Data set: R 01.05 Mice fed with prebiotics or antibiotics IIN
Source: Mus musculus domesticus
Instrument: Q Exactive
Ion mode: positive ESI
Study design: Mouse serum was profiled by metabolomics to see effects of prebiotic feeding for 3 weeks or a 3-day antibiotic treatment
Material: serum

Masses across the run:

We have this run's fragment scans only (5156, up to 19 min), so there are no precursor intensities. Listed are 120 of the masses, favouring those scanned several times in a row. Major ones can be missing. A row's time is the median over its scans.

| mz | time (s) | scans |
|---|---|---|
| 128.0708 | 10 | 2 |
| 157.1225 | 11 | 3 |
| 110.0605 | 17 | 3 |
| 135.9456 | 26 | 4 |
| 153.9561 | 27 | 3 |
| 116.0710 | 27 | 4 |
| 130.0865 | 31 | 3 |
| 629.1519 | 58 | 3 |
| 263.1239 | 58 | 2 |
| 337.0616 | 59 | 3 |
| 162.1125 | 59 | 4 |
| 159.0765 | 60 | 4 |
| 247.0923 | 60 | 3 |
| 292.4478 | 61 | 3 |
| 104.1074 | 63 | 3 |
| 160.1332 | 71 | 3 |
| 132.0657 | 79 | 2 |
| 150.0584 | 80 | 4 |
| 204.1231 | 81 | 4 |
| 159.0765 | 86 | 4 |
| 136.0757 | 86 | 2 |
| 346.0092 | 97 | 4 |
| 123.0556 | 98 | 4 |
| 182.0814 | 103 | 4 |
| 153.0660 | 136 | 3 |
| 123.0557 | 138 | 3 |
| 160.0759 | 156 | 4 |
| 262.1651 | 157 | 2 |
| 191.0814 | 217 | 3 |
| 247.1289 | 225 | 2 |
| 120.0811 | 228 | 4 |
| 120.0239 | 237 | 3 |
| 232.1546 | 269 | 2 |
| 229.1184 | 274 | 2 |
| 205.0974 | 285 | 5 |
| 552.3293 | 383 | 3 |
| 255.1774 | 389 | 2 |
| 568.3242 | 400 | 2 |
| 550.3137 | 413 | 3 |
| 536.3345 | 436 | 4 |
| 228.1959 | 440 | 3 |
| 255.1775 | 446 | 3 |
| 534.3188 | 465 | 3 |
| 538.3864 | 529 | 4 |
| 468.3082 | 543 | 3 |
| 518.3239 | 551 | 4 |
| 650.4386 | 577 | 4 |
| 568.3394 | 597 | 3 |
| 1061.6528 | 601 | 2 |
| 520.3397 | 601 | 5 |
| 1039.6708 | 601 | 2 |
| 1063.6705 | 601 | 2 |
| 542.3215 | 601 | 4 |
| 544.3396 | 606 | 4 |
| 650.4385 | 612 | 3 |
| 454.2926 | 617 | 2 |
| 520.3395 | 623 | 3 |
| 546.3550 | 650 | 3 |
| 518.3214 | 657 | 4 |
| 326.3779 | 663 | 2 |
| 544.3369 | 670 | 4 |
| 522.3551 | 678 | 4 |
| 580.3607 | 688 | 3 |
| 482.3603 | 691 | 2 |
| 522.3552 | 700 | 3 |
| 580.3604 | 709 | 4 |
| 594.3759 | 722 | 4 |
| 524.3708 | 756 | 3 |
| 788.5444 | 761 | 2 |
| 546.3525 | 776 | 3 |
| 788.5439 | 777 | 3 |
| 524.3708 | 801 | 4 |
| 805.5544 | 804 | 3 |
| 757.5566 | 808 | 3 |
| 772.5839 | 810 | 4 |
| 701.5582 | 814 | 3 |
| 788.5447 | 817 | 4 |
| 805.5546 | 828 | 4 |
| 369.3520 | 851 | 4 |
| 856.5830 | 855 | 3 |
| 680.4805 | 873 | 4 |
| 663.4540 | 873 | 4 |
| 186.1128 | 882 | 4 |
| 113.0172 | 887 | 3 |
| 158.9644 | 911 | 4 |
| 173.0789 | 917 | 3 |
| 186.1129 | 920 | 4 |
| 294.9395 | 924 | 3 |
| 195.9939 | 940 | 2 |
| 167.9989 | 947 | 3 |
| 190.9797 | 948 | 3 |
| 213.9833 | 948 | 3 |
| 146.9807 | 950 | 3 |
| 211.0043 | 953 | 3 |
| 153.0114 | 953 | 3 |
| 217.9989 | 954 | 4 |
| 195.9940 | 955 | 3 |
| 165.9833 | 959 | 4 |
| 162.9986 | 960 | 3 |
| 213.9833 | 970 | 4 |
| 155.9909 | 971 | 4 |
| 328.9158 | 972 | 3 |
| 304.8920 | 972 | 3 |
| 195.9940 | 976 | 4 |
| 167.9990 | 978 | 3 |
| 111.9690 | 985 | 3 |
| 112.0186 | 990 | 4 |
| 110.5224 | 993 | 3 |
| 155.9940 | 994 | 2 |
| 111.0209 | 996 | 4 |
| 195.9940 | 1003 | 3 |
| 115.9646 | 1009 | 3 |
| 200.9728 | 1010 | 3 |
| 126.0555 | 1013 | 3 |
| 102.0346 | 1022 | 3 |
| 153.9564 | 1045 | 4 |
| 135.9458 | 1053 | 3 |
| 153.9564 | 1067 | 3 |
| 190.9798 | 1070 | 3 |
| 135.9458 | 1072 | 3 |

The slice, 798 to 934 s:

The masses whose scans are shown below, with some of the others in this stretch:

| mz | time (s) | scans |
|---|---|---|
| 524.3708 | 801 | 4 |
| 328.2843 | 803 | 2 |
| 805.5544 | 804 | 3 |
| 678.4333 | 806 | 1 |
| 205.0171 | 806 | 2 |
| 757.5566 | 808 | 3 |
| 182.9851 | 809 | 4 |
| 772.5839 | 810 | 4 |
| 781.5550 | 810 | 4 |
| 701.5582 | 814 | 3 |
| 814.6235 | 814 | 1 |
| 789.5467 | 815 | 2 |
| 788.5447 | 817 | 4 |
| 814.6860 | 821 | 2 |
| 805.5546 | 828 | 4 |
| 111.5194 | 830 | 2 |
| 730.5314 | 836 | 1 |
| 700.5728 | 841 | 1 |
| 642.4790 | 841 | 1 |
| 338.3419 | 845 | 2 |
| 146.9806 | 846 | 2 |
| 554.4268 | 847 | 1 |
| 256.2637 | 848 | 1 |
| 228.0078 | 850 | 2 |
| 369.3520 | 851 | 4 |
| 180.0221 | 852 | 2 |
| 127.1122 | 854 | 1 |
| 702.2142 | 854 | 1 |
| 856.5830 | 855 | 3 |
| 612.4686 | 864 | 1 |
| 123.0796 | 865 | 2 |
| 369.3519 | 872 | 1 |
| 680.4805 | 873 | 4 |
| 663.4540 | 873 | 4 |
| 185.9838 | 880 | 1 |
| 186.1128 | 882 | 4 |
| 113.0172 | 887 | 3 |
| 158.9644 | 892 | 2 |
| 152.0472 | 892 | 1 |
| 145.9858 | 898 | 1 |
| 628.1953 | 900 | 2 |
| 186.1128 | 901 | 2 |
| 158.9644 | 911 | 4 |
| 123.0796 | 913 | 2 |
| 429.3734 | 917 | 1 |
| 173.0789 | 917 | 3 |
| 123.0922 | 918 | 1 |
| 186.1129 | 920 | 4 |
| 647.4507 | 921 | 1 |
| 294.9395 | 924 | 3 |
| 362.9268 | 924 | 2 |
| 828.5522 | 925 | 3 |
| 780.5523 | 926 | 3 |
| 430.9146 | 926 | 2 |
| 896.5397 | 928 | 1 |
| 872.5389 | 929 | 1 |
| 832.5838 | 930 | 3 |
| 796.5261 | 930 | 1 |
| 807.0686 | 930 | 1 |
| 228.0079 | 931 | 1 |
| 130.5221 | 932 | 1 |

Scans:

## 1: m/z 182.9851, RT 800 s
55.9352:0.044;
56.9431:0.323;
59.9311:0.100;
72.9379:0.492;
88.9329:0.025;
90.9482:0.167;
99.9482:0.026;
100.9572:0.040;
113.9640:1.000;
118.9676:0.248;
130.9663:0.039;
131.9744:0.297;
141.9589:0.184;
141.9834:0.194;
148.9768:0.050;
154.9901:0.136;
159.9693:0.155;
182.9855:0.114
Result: Likely inorganic or metal-containing ion. (p = 0.80)

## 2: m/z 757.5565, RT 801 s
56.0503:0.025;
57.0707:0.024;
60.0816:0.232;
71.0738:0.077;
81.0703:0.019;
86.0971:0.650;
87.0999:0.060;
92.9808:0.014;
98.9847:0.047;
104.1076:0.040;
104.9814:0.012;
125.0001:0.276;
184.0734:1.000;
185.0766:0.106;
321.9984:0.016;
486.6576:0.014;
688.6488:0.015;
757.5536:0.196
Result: Lipid PC 34:3 (C42H78NO8P, [M+H]+); chains and positions are not fixed. What was isolated is the M+1 isotope of that ion. (p = 0.92)

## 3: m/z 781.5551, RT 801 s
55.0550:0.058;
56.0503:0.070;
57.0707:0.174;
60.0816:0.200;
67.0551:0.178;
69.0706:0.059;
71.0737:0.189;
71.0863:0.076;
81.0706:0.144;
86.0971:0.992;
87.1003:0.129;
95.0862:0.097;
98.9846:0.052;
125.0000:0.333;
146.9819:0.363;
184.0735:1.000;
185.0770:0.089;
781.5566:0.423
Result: Low-mass fragments fit 95.0862 C7H11+, 86.0971 C5H12N+, 81.0706 C6H9+, 71.0863 C5H11+, 69.0706 C5H9+, 67.0551 C5H7+, 60.0816 C3H10N+, 57.0707 C4H9+, 56.0503 C3H6N+, 55.0550 C4H7+. Formula: undetermined. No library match.

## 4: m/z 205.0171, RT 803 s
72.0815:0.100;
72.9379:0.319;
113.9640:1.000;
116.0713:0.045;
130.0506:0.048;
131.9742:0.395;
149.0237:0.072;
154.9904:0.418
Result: Likely inorganic or metal-containing ion. (p = 0.80)

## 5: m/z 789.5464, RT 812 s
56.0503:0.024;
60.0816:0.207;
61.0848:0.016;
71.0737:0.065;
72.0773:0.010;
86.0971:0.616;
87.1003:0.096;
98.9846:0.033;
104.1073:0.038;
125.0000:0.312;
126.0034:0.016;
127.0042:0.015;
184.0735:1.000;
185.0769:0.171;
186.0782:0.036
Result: Low-mass fragments fit 86.0971 C5H12N+, 60.0816 C3H10N+. Formula: undetermined. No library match.

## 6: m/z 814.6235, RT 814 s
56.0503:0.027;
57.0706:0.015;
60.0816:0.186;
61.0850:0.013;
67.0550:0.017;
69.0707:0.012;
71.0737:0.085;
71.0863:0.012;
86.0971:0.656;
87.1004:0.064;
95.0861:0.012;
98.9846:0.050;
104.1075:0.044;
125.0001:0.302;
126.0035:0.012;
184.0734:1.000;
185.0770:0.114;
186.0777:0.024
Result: A weak lead: PC 38:3, C46H86NO8P, [M+H]+. What was isolated is the M+2 isotope of that ion. (p = 0.63)

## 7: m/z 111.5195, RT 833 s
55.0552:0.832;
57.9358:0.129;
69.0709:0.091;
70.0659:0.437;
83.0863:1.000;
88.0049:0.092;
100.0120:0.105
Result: Formula: undetermined. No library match.

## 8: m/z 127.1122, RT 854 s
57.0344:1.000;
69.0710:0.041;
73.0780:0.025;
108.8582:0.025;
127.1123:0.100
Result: Tentative composition C8H15O+. (p = 0.55).
Chance of each structure for C8H14O [M+H]+:
  13% 2-ethyl-2-hexenal, CCCC=C(C=O)CC
  87% not listed
Peak formulas, by exact mass:
  127.1123 C8H15O+ (precursor)
  69.0710 C5H9+ loss of C3H6O
  57.0344 C3H5O+ loss of C5H10

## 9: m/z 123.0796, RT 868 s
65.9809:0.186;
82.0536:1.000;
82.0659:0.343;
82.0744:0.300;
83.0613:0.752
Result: Low-mass fragments fit 83.0613 C4H7N2+, 82.0659 C5H8N+. Formula: undetermined. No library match.

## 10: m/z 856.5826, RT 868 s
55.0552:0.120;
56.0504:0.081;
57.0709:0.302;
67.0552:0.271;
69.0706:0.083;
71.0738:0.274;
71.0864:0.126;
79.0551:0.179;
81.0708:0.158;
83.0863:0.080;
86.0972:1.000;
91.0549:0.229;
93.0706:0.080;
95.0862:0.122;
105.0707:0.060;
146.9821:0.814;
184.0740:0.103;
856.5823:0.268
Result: Ion C48H84NNaO8P+, likely [M+Na]+ of C48H84NO8P; structure open. (p = 0.87). Likely class: Glycerophospholipids.
Peak formulas, by exact mass:
  856.5823 C48H84NNaO8P+ (precursor)
  146.9821 C2H5NaO4P+
  105.0707 C8H9+
  95.0862 C7H11+
  93.0706 C7H9+
  91.0549 C7H7+
  86.0972 C5H12N+
  83.0863 C6H11+
  81.0708 C6H9+
  79.0551 C6H7+
  71.0864 C5H11+
  69.0706 C5H9+
  67.0552 C5H7+
  57.0709 C4H9+
  56.0504 C3H6N+
  55.0552 C4H7+

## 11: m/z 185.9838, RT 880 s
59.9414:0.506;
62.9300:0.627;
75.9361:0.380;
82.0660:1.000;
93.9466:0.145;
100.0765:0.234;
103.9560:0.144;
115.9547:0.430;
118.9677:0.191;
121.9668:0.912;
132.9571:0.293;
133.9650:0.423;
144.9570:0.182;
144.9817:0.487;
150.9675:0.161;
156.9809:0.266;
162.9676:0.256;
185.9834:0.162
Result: Likely inorganic or metal-containing ion. (p = 0.80)

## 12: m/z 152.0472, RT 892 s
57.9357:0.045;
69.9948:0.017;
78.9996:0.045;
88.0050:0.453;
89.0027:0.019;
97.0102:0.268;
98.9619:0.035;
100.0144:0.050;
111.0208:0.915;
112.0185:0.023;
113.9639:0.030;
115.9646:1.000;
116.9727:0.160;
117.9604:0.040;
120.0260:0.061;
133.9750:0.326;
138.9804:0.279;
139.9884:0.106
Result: Tentative composition C6H11KNO+. This ion alone may not settle the call. Some main peaks are unassigned, so the spectrum may be mixed.

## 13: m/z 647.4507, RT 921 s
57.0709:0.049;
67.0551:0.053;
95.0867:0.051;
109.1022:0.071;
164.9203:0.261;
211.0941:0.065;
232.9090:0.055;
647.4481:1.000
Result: Low-mass fragments fit 109.1022 C8H13+, 95.0867 C7H11+, 67.0551 C5H7+. Formula: undetermined. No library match.

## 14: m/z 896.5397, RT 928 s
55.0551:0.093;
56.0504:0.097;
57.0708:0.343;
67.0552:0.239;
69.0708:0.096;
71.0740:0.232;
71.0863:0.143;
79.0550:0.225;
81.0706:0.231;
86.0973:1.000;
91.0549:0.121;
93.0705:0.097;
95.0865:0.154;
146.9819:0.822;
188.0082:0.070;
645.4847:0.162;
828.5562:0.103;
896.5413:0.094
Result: Low-mass fragments fit 95.0865 C7H11+, 93.0705 C7H9+, 91.0549 C7H7+, 86.0973 C5H12N+, 81.0706 C6H9+, 79.0550 C6H7+, 71.0863 C5H11+, 69.0708 C5H9+, 67.0552 C5H7+, 57.0708 C4H9+, 56.0504 C3H6N+, 55.0551 C4H7+. Formula: undetermined. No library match.

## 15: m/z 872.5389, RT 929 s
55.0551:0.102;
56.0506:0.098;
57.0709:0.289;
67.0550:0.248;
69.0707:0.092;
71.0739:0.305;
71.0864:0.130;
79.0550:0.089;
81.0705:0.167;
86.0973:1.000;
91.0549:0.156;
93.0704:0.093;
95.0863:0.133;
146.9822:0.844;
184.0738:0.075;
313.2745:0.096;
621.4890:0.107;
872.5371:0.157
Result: Low-mass fragments fit 95.0863 C7H11+, 93.0704 C7H9+, 91.0549 C7H7+, 86.0973 C5H12N+, 81.0705 C6H9+, 79.0550 C6H7+, 71.0864 C5H11+, 69.0707 C5H9+, 67.0550 C5H7+, 55.0551 C4H7+. Formula: undetermined. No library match.

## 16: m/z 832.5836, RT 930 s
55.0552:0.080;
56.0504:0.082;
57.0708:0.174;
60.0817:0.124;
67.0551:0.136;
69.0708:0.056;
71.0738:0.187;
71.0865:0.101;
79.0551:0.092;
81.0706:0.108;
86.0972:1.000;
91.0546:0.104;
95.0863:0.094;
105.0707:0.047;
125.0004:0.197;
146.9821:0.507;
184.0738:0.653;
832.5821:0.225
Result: Tentative composition C46H84NNaO8P+. (p = 0.57). Likely class: Glycerophospholipids.
Peak formulas, by exact mass:
  832.5821 C46H84NNaO8P+ (precursor)
  146.9821 C2H5NaO4P+
  105.0707 C8H9+
  95.0863 C7H11+
  91.0546 C7H7+
  86.0972 C5H12N+
  81.0706 C6H9+
  79.0551 C6H7+
  71.0865 C5H11+
  69.0708 C5H9+
  67.0551 C5H7+
  60.0817 C3H10N+
  57.0708 C4H9+
  56.0504 C3H6N+
  55.0552 C4H7+

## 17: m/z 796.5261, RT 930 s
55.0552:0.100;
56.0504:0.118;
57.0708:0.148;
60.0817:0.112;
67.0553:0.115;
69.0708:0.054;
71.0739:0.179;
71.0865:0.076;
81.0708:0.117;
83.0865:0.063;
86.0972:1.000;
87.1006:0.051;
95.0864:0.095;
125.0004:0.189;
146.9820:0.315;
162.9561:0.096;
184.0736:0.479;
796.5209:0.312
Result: Low-mass fragments fit 95.0864 C7H11+, 86.0972 C5H12N+, 83.0865 C6H11+, 81.0708 C6H9+, 71.0865 C5H11+, 69.0708 C5H9+, 60.0817 C3H10N+, 57.0708 C4H9+, 56.0504 C3H6N+. Formula: undetermined. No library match.

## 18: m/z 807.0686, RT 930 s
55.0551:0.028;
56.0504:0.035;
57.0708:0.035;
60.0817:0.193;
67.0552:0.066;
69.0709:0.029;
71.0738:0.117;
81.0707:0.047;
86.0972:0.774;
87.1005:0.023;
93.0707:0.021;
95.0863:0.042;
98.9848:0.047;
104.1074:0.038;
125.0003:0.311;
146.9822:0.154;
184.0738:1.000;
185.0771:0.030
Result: Low-mass fragments fit 86.0972 C5H12N+, 67.0552 C5H7+, 60.0817 C3H10N+. Formula: undetermined. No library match.

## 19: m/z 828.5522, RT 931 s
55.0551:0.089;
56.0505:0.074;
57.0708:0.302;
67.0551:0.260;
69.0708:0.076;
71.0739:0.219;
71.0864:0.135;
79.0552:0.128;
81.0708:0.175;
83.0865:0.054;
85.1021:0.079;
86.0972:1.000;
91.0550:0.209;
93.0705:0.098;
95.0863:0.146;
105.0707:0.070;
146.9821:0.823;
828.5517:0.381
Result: Likely the lipid PC 38:6 (C46H80NO8P, [M+Na]+). (p = 0.84).
Peak formulas, by exact mass:
  828.5517 C46H80NNaO8P+ (precursor)
  146.9821 C2H5NaO4P+
  105.0707 C8H9+
  95.0863 C7H11+
  93.0705 C7H9+
  91.0550 C7H7+
  86.0972 C5H12N+
  85.1021 C6H13+
  83.0865 C6H11+
  81.0708 C6H9+
  79.0552 C6H7+
  71.0864 C5H11+
  69.0708 C5H9+
  67.0551 C5H7+
  57.0708 C4H9+
  56.0505 C3H6N+
  55.0551 C4H7+

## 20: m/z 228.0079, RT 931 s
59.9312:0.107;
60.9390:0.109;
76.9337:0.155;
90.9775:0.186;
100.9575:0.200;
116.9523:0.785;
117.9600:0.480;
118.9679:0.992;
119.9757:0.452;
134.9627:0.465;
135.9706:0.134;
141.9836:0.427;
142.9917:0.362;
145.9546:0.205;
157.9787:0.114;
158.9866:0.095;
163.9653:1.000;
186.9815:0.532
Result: Likely inorganic or metal-containing ion. (p = 0.80)

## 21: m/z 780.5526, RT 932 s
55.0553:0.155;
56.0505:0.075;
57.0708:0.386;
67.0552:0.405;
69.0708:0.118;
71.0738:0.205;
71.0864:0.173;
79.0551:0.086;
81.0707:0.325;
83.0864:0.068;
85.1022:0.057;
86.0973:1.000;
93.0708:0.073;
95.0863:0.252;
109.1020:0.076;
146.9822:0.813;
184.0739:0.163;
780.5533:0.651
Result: Ion C42H80NNaO8P+, likely [M+Na]+ of C42H80NO8P; structure open. (p = 0.88). Likely class: Glycerophospholipids.
Peak formulas, by exact mass:
  780.5533 C42H80NNaO8P+ (precursor)
  146.9822 C2H5NaO4P+
  109.1020 C8H13+
  95.0863 C7H11+
  93.0708 C7H9+
  86.0973 C5H12N+
  85.1022 C6H13+
  83.0864 C6H11+
  81.0707 C6H9+
  79.0551 C6H7+
  71.0864 C5H11+
  69.0708 C5H9+
  67.0552 C5H7+
  57.0708 C4H9+
  56.0505 C3H6N+
  55.0553 C4H7+

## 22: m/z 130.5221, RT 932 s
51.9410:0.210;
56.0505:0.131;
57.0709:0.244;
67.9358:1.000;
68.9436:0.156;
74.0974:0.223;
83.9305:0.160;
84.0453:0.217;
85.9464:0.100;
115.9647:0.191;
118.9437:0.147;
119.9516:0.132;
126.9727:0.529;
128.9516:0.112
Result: Likely inorganic or metal-containing ion. (p = 0.80)

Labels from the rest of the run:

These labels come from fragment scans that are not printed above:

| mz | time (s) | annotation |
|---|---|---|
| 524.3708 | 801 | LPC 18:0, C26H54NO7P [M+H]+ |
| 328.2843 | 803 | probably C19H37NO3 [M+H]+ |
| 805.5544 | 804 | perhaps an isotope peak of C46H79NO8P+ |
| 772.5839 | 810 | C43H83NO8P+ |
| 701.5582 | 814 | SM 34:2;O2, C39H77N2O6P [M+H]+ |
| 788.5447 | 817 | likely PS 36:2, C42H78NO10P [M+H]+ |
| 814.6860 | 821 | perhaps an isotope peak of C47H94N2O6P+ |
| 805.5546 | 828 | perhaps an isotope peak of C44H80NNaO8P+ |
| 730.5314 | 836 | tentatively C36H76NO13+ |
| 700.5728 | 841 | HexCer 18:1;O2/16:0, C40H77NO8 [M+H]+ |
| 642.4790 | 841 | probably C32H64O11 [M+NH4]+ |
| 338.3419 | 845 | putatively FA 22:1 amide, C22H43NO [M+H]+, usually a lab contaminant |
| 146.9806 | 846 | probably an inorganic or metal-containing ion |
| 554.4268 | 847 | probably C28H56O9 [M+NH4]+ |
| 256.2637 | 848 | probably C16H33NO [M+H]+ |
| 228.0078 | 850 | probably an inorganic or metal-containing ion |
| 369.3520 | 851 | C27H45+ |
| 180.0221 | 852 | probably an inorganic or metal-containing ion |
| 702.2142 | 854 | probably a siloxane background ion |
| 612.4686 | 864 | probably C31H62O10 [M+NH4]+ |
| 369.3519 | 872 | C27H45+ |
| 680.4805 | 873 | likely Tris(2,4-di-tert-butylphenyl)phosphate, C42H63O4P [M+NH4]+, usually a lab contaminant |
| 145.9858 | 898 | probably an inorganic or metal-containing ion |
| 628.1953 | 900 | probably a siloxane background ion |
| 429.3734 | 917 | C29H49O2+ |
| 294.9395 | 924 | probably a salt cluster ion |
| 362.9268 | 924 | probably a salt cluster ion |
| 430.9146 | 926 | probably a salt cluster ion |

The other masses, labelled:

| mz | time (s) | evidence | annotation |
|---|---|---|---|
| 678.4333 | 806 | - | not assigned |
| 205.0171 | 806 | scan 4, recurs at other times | probably an inorganic or metal-containing ion (perhaps background, or a peak's tail) |
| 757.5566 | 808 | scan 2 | perhaps an isotope peak of C42H79NO8P+ |
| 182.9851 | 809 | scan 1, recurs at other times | probably an inorganic or metal-containing ion (perhaps background, or a peak's tail) |
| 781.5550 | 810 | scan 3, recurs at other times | not assigned (perhaps background, or a peak's tail) |
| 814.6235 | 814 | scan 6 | perhaps an isotope peak of C46H87NO8P+ |
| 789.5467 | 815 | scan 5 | not assigned |
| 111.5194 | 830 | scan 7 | not assigned |
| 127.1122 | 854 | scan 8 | tentatively C8H15O+ |
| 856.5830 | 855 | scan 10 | probably C48H84NO8P [M+Na]+ |
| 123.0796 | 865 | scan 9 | not assigned |
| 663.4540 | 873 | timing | probably [M+H]+ of the molecule that gives 680.4805 (likely Tris(2,4-di-tert-butylphenyl)phosphate), usually a lab contaminant |
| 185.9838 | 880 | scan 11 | probably an inorganic or metal-containing ion |
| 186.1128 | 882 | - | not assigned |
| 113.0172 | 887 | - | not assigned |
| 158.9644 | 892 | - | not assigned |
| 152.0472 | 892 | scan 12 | tentatively C6H11KNO+ (the spectrum may be mixed) |
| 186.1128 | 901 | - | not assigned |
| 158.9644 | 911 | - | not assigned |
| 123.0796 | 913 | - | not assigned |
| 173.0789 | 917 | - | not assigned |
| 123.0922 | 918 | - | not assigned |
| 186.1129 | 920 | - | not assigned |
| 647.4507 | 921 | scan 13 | not assigned |
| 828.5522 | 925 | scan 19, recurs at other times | likely PC 38:6, C46H80NO8P [M+Na]+ (perhaps background, or a peak's tail) |
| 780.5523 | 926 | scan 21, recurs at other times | probably C42H80NO8P [M+Na]+ (perhaps background, or a peak's tail) |
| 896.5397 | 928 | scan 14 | not assigned |
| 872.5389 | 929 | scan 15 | not assigned |
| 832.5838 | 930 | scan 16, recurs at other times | tentatively C46H84NNaO8P+ (perhaps background, or a peak's tail) |
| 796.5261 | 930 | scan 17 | not assigned |
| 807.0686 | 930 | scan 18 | not assigned |
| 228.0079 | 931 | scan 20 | probably an inorganic or metal-containing ion |
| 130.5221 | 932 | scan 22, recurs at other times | probably an inorganic or metal-containing ion (perhaps background, or a peak's tail) |

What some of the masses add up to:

- At 873 s, 2 masses probably come from one molecule, likely Tris(2,4-di-tert-butylphenyl)phosphate (C42H63O4P), usually a lab contaminant: 680.4805 [M+NH4]+ and 663.4540 [M+H]+.